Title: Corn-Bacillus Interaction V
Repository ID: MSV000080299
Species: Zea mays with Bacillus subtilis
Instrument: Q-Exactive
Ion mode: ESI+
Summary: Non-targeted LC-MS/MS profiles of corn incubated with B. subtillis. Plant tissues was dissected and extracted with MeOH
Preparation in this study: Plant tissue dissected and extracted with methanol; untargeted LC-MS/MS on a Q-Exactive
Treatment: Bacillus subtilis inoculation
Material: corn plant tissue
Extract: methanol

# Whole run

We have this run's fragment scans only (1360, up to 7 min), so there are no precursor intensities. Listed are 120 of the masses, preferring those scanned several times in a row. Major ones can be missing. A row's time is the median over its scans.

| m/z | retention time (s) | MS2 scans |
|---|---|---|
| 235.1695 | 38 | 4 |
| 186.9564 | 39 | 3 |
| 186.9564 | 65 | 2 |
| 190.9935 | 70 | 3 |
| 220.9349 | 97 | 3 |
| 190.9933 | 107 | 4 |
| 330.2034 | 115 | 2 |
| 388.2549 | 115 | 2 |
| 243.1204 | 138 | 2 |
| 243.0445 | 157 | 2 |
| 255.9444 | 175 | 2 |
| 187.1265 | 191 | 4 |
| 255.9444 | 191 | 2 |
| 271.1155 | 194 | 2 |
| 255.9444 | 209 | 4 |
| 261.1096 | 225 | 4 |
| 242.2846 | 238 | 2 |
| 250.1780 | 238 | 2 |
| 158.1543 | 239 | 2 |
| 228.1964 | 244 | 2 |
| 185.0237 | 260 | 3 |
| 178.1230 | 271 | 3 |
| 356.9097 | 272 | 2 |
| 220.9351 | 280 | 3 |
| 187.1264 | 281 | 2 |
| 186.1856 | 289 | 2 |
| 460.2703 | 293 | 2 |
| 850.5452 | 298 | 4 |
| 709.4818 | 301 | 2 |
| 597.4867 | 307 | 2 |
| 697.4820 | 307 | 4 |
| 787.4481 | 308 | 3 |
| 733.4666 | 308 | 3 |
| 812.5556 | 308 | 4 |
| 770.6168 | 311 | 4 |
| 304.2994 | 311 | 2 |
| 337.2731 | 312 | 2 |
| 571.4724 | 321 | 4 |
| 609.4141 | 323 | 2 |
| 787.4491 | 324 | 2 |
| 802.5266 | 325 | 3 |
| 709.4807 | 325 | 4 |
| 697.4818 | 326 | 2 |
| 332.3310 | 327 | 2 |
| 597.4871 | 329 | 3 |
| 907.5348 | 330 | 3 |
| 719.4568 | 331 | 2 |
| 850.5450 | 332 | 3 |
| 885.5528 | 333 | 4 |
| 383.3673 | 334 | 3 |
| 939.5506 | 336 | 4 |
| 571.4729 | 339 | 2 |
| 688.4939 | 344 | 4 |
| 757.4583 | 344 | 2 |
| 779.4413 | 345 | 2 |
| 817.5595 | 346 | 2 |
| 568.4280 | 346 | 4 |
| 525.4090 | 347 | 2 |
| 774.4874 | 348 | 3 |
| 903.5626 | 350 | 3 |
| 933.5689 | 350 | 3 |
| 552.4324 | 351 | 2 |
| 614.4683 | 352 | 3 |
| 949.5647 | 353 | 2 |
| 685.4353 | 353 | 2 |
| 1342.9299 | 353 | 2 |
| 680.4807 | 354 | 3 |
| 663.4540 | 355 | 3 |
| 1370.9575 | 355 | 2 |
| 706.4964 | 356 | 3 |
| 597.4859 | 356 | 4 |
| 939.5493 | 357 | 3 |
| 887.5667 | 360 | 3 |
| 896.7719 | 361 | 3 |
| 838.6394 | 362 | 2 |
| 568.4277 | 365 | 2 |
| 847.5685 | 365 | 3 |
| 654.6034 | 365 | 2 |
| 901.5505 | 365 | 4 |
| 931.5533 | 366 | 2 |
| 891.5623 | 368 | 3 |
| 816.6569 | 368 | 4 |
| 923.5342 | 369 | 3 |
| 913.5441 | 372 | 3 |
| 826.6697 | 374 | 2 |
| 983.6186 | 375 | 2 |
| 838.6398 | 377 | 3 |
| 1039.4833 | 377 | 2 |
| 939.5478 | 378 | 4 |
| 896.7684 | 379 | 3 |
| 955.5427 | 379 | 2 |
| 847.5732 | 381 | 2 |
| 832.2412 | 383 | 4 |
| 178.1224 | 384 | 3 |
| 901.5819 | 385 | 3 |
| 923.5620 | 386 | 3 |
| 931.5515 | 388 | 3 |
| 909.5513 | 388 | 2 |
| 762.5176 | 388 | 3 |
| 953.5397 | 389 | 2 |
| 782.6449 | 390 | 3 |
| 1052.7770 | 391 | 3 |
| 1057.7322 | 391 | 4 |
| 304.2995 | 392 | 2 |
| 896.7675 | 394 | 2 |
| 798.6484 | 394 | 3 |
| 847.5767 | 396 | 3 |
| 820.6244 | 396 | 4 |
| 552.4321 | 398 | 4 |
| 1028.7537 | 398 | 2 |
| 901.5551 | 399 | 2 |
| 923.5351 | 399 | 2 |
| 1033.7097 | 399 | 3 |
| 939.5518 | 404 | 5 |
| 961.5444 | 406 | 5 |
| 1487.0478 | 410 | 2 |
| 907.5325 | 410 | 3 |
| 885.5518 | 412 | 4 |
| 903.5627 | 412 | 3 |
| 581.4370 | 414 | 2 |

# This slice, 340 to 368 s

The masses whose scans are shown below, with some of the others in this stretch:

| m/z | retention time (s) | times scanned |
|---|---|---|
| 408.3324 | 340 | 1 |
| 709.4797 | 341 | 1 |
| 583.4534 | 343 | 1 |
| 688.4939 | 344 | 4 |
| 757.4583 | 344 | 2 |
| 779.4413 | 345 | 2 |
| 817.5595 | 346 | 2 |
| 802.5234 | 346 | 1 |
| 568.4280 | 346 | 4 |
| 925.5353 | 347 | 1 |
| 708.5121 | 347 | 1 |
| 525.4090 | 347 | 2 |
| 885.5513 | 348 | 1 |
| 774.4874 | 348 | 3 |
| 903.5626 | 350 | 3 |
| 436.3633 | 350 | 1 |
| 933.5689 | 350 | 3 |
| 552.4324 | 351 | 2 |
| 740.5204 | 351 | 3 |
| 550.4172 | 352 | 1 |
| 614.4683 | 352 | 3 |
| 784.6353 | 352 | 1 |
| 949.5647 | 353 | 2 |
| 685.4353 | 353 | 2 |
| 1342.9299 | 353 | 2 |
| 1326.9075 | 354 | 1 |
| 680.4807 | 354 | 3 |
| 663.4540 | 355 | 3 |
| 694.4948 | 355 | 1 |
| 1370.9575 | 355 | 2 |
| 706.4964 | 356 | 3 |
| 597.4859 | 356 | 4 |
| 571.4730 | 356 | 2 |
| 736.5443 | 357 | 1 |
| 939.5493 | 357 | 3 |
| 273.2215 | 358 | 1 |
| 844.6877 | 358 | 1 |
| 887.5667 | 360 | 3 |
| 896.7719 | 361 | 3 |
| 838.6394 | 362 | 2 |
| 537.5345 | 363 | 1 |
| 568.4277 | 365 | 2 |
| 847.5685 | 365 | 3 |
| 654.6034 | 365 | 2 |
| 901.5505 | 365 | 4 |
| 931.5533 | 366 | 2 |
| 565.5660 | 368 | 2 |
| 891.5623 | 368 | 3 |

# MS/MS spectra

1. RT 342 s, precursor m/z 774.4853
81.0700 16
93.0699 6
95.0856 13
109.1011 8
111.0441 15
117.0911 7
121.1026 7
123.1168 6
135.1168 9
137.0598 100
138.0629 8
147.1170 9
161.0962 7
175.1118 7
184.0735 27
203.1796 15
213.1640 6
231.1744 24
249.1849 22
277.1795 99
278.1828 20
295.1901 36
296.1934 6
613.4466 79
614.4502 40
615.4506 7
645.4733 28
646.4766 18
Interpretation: Fragments with one fitting formula: 147.1170 C11H15+, 135.1168 C10H15+, 123.1168 C9H15+, 109.1011 C8H13+, 95.0856 C7H11+, 93.0699 C7H9+, 81.0700 C6H9+. Formula: undetermined. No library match.

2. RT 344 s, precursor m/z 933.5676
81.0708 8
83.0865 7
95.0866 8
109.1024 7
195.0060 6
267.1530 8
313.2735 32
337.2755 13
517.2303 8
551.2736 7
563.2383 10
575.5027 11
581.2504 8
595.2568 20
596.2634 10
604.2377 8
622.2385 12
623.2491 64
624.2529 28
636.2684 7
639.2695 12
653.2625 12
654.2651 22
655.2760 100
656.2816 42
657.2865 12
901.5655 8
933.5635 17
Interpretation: Fragments with one fitting formula: 83.0865 C6H11+, 81.0708 C6H9+. Formula: undetermined. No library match.

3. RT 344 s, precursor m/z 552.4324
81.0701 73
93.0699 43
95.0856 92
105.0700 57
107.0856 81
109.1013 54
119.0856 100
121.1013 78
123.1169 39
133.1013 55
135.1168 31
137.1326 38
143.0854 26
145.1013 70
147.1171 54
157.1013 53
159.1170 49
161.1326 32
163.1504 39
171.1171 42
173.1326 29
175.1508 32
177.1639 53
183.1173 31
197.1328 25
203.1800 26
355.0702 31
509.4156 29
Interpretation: Fragments with one fitting formula: 173.1326 C13H17+, 171.1171 C13H15+, 161.1326 C12H17+, 159.1170 C12H15+, 157.1013 C12H13+, 147.1171 C11H15+, 145.1013 C11H13+, 143.0854 C11H11+, 137.1326 C10H17+, 135.1168 C10H15+, 133.1013 C10H13+, 123.1169 C9H15+, 121.1013 C9H13+, 119.0856 C9H11+, 109.1013 C8H13+, 107.0856 C8H11+, 105.0700 C8H9+, 95.0856 C7H11+, 93.0699 C7H9+, 81.0701 C6H9+. Formula: undetermined. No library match.

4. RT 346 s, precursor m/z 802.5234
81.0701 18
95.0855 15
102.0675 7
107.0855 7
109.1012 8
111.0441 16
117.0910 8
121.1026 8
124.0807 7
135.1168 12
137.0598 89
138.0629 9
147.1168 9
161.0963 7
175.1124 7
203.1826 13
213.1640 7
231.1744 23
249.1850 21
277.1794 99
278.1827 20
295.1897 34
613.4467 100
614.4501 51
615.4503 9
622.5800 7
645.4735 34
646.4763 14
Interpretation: Fragments with one fitting formula: 147.1168 C11H15+, 135.1168 C10H15+, 109.1012 C8H13+, 107.0855 C8H11+, 95.0855 C7H11+, 81.0701 C6H9+. Formula: undetermined. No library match.

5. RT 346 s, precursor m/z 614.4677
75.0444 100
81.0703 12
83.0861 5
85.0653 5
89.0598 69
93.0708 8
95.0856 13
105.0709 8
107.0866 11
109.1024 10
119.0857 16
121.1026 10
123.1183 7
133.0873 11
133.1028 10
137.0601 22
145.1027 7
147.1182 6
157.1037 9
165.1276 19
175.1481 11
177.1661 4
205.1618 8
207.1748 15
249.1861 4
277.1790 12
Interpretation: Fragments with one fitting formula: 119.0857 C9H11+, 105.0709 C8H9+, 95.0856 C7H11+, 93.0708 C7H9+, 89.0598 C4H9O2+, 85.0653 C5H9O+, 81.0703 C6H9+, 75.0444 C3H7O2+. Formula: undetermined. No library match.

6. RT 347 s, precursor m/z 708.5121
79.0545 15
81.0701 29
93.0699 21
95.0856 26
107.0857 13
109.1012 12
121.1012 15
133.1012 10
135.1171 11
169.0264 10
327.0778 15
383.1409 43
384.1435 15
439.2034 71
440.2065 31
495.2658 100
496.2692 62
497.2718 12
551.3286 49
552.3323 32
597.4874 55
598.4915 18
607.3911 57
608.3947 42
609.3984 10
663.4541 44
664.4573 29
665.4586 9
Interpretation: Losses from the precursor: C2H7N to 663.4541. Fragments with one fitting formula: 135.1171 C10H15+, 133.1012 C10H13+, 121.1012 C9H13+, 109.1012 C8H13+, 107.0857 C8H11+, 95.0856 C7H11+, 93.0699 C7H9+, 81.0701 C6H9+, 79.0545 C6H7+. Ranked ion formulas (unconfirmed): C37H76NO7P2+ 0.09. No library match.

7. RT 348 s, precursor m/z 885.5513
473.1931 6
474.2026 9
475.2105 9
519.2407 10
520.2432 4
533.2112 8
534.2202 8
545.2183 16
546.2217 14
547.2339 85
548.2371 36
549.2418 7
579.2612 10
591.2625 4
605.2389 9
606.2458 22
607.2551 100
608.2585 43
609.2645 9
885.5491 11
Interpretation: Ion C55H73N4O6+, likely [M+H]+ of C55H72N4O6; structure open. Estimated probability 0.86. Likely class: Tetrapyrroles and derivatives.
Assigned peaks: 885.5491 = C55H73N4O6+ precursor | 607.2551 = C35H35N4O6+ | 606.2458 = C35H34N4O6+• | 605.2389 = C35H33N4O6+ | 591.2625 = C35H35N4O5+ | 579.2612 = C34H35N4O5+ | 547.2339 = C33H31N4O4+ | 545.2183 = C33H29N4O4+ | 519.2407 = C32H31N4O3+ | 474.2026 = C27H28N3O5+ | 473.1931 = C36H25O+

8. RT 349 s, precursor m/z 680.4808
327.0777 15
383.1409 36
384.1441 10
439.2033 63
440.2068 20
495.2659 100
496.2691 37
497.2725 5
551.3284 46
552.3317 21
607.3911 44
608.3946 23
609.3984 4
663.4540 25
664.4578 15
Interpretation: [M+NH4]+ of C42H63O4P, probably Tris(2,4-di-tert-butylphenyl)phosphate, CC(C)(C)c1ccc(OP(=O)(Oc2ccc(C(C)(C)C)cc2C(C)(C)C)Oc2ccc(C(C)(C)C)cc2C(C)(C)C)c(C(C)(C)C)c1. Estimated probability 0.86. Likely class: Organic phosphoric acids and derivatives.
Possible structures for C42H63O4P [M+NH4]+ (probability): Tris(2,4-di-tert-butylphenyl)phosphate, CC(C)(C)c1ccc(OP(=O)(Oc2ccc(C(C)(C)C)cc2C(C)(C)C)Oc2ccc(C(C)(C)C)cc2C(C)(C)C)c(C(C)(C)C)c1 (0.86) | not listed (0.14)
Assigned peaks: 664.4578 = C42H65O4P+• | 663.4540 = C42H64O4P+ (NH3 lost) | 607.3911 = C38H56O4P+ (C4H11N lost) | 551.3284 = C34H48O4P+ | 495.2659 = C30H40O4P+ | 439.2033 = C26H32O4P+ | 383.1409 = C22H24O4P+ | 327.0777 = C18H16O4P+

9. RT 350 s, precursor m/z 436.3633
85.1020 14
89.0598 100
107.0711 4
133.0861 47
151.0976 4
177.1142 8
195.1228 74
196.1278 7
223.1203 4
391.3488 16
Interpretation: Ion C23H50NO6+, likely [M+NH4]+ of C23H46O6; structure open. Estimated probability 0.81. Likely class: Carboxylic acids and derivatives.
Possible structures for C23H46O6 [M+NH4]+ (probability): CCCCCCCCCCCCCCOCCOCCOCCOCCOC=O (in silico) (0.14) | not listed (0.86)
Assigned peaks: 195.1228 = C8H19O5+ | 107.0711 = C4H11O3+ | 85.1020 = C6H13+

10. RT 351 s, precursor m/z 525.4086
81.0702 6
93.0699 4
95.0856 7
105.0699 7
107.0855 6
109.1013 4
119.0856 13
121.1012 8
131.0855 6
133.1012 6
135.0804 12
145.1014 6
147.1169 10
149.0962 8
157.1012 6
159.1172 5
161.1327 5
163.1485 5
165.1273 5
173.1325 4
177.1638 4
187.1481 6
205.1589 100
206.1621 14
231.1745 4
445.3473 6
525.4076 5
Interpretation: Ranked ion formulas (unconfirmed): C38H53O+ 0.65; C30H57N2O3S+ 0.23. Assuming C38H53O+: assigned product ions: 445.3473 C32H45O+, 231.1745 C16H23O+, 205.1589 C14H21O+, 187.1481 C14H19+, 177.1638 C13H21+, 173.1325 C13H17+, 165.1273 C11H17O+, 163.1485 C12H19+, 161.1327 C12H17+, 159.1172 C12H15+, 157.1012 C12H13+, 149.0962 C10H13O+, 147.1169 C11H15+, 145.1014 C11H13+, 135.0804 C9H11O+, 133.1012 C10H13+, 131.0855 C10H11+, 121.1012 C9H13+, 119.0856 C9H11+, 109.1013 C8H13+, 107.0855 C8H11+, 105.0699 C8H9+, 95.0856 C7H11+, 93.0699 C7H9+, 81.0702 C6H9+. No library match.

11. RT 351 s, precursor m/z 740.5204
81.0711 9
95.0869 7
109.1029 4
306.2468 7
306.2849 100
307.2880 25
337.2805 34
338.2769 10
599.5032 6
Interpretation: Composition C41H75NO8P+; not identified further. A better scan would help confirm this. Some main peaks are unassigned, so the spectrum may be mixed.

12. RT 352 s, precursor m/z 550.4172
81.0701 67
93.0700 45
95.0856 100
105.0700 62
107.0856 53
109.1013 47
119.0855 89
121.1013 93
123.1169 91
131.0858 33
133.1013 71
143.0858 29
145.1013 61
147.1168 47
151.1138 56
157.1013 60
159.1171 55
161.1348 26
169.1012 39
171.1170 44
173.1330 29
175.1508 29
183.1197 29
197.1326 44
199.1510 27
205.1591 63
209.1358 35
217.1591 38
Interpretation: Fragments with one fitting formula: 173.1330 C13H17+, 171.1170 C13H15+, 169.1012 C13H13+, 159.1171 C12H15+, 157.1013 C12H13+, 147.1168 C11H15+, 145.1013 C11H13+, 143.0858 C11H11+, 133.1013 C10H13+, 131.0858 C10H11+, 123.1169 C9H15+, 121.1013 C9H13+, 119.0855 C9H11+, 109.1013 C8H13+, 107.0856 C8H11+, 105.0700 C8H9+, 95.0856 C7H11+, 93.0700 C7H9+, 81.0701 C6H9+. Formula: undetermined. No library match.

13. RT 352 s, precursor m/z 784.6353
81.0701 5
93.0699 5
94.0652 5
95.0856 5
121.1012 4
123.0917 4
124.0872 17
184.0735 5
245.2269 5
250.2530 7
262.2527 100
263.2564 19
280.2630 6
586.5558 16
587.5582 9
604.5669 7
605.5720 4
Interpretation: Fragments with one fitting formula: 95.0856 C7H11+, 94.0652 C6H8N+, 93.0699 C7H9+, 81.0701 C6H9+. Formula: undetermined. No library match.

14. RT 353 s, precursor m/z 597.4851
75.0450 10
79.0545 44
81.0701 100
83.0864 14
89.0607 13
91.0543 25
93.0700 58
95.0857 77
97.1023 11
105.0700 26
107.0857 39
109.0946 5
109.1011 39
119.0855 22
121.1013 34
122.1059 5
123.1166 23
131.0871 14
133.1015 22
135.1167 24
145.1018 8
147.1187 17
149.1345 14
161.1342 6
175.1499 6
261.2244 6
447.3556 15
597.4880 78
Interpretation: Composition C39H65O4+; not identified further. Estimated probability 1.00. Likely class: Glycerolipids.
Assigned peaks: 597.4880 = C39H65O4+ precursor | 145.1018 = C11H13+ | 135.1167 = C10H15+ | 133.1015 = C10H13+ | 123.1166 = C9H15+ | 121.1013 = C9H13+ | 119.0855 = C9H11+ | 109.1011 = C8H13+ | 107.0857 = C8H11+ | 105.0700 = C8H9+ | 95.0857 = C7H11+ | 93.0700 = C7H9+ | 91.0543 = C7H7+ | 83.0864 = C6H11+ | 81.0701 = C6H9+ | 79.0545 = C6H7+ | 75.0450 = C3H7O2+

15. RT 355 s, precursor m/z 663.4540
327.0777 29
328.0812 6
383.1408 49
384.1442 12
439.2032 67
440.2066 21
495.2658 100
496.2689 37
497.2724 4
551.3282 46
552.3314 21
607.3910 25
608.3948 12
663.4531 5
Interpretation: Appears at about the same time as scan 8, and together they fit one molecule, C42H63O4P, as [M+NH4]+ there and [M+H]+ here. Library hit: Tris(2,4-di-tert-butylphenyl)phosphate; C42H63O4P; [M+H]+; CC(C)(C)c1ccc(OP(=O)(Oc2ccc(C(C)(C)C)cc2C(C)(C)C)Oc2ccc(C(C)(C)C)cc2C(C)(C)C)c(C(C)(C)C)c1. (Organic acids and derivatives > Organic phosphoric acids and derivatives).
Assigned peaks: 663.4531 = C42H64O4P+ precursor | 607.3910 = C38H56O4P+ (C4H8 lost) | 551.3282 = C34H48O4P+ | 495.2658 = C30H40O4P+ | 439.2032 = C26H32O4P+ | 383.1408 = C22H24O4P+ | 327.0777 = C18H16O4P+

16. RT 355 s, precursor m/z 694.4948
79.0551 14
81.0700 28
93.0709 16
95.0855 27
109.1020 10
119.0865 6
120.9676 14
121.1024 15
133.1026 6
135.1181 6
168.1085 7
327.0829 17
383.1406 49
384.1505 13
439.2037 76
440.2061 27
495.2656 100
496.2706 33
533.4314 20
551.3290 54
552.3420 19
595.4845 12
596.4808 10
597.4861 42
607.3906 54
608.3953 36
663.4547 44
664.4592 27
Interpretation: Losses from the precursor: CH5N to 663.4547. Fragments with one fitting formula: 119.0865 C9H11+, 109.1020 C8H13+, 95.0855 C7H11+, 93.0709 C7H9+, 81.0700 C6H9+, 79.0551 C6H7+. Ranked ion formulas (unconfirmed): C36H74NO7P2+ 0.27. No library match.

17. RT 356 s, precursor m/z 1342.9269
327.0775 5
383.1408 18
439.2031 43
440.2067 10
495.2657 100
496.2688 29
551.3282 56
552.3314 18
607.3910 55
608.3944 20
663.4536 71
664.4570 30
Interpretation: Appears at about the same time as scan 8, and together they fit one molecule, C42H63O4P, as [M+NH4]+ there and [2M+NH4]+ here. So this ion is probably C84H130NO8P2+.

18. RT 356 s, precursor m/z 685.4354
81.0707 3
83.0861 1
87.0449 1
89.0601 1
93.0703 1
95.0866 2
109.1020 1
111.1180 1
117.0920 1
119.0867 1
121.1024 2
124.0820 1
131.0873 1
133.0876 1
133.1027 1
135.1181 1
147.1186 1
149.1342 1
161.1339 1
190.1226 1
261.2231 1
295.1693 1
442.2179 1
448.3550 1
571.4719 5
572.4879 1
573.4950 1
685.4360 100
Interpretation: Comes out with scan 8, and the two masses fit one molecule, C42H63O4P, as [M+NH4]+ there and [M+Na]+ here. So this ion is probably C42H63NaO4P+.

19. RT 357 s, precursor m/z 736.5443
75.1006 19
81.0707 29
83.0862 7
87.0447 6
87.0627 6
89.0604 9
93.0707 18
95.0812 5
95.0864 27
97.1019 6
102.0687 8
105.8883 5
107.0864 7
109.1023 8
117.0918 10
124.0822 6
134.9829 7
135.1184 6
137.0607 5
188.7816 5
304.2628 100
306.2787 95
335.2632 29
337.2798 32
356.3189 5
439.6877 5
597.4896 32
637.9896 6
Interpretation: Fragments with one fitting formula: 117.0918 C6H13O2+, 107.0864 C8H11+, 97.1019 C7H13+, 95.0864 C7H11+, 93.0707 C7H9+, 89.0604 C4H9O2+, 87.0447 C4H7O2+, 83.0862 C6H11+, 81.0707 C6H9+. Formula: undetermined. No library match.

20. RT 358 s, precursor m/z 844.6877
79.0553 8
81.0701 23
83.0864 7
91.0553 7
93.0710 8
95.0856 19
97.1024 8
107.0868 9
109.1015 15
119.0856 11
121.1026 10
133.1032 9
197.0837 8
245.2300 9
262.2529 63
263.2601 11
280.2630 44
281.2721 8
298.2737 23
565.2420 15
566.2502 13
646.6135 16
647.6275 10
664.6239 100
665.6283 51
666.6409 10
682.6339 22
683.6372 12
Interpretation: Tentatively the lipid HexCer 42:1;O4 (C48H93NO10, [M+H]+). Estimated probability 0.60.
Assigned peaks: 683.6372 = C46H83O3+ | 682.6339 = C42H84NO5+ | 666.6409 = C42H84NO4+ | 664.6239 = C42H82NO4+ | 646.6135 = C42H80NO3+ | 298.2737 = C18H36NO2+ | 280.2630 = C18H34NO+ | 262.2529 = C18H32N+ | 119.0856 = C9H11+ | 109.1015 = C8H13+ | 95.0856 = C7H11+ | 83.0864 = C6H11+ | 81.0701 = C6H9+ | 79.0553 = C6H7+

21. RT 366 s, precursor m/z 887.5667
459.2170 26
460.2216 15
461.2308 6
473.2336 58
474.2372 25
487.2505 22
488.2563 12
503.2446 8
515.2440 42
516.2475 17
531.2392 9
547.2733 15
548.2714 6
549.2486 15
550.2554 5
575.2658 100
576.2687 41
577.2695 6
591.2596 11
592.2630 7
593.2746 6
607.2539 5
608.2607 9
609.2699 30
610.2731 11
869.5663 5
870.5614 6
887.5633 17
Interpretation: Tentative composition C55H75N4O6+. Estimated probability 0.68.
Assigned peaks: 887.5633 = C55H75N4O6+ precursor | 609.2699 = C35H37N4O6+ | 607.2539 = C35H35N4O6+ | 593.2746 = C35H37N4O5+ | 591.2596 = C35H35N4O5+ | 575.2658 = C35H35N4O4+ | 549.2486 = C33H33N4O4+ | 547.2733 = C34H35N4O3+ | 531.2392 = C33H31N4O3+ | 461.2308 = C29H33O5+ | 460.2216 = C27H30N3O4+

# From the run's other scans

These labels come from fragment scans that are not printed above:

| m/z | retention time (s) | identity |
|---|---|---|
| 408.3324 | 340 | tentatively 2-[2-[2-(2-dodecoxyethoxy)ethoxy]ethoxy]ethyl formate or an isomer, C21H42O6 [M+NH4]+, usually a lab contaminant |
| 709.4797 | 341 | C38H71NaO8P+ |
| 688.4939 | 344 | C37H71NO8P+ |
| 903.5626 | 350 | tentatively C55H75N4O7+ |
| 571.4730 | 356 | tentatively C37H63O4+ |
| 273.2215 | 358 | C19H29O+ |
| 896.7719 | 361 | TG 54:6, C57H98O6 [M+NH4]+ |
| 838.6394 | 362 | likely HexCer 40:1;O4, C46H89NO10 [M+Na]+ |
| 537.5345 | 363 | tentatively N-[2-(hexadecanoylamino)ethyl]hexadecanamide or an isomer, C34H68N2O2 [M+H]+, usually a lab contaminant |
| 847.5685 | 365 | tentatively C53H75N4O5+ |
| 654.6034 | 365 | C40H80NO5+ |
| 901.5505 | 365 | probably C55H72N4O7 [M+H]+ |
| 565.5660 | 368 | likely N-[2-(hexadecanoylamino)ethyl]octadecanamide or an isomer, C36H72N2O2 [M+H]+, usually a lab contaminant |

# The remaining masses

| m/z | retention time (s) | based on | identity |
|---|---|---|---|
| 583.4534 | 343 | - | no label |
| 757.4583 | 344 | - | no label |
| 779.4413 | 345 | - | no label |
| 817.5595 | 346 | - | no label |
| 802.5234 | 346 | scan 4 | no label |
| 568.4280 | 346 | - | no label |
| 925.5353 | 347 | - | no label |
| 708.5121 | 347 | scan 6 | no label |
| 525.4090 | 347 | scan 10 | no label |
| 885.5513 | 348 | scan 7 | probably C55H72N4O6 [M+H]+ |
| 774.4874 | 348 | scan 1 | no label |
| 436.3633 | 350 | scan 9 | probably C23H46O6 [M+NH4]+ |
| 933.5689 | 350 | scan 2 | no label |
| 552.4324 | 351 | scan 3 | no label |
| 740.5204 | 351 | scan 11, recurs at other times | probably C41H75NO8P+ (the spectrum may be mixed) (perhaps background, or a peak's tail) |
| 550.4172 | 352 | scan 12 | no label |
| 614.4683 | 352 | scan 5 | no label |
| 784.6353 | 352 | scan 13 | no label |
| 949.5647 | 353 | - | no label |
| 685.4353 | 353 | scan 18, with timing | probably [M+Na]+ of the molecule that gives 663.4540 (putatively Tris(2,4-di-tert-butylphenyl)phosphate), usually a lab contaminant |
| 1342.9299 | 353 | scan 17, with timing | probably [2M+NH4]+ of the molecule that gives 663.4540 (putatively Tris(2,4-di-tert-butylphenyl)phosphate), usually a lab contaminant |
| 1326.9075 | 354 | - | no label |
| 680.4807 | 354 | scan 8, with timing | probably [M+NH4]+ of the molecule that gives 663.4540 (putatively Tris(2,4-di-tert-butylphenyl)phosphate), usually a lab contaminant |
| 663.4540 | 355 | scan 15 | putatively Tris(2,4-di-tert-butylphenyl)phosphate, C42H63O4P [M+H]+, usually a lab contaminant |
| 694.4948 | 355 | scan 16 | no label |
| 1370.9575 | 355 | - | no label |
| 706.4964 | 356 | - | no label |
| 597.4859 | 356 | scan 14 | C39H65O4+ |
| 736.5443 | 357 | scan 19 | no label |
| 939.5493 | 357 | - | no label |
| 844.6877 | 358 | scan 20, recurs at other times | tentatively HexCer 42:1;O4, C48H93NO10 [M+H]+ (perhaps background, or a peak's tail) |
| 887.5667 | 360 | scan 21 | tentatively C55H75N4O6+ |
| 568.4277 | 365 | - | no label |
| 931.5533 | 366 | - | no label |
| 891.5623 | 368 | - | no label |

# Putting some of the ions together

- At 355 s, 4 masses probably come from one molecule, putatively Tris(2,4-di-tert-butylphenyl)phosphate (C42H63O4P), usually a lab contaminant: 663.4540 [M+H]+, 685.4353 [M+Na]+, 680.4807 [M+NH4]+ and 1342.9299 [2M+NH4]+.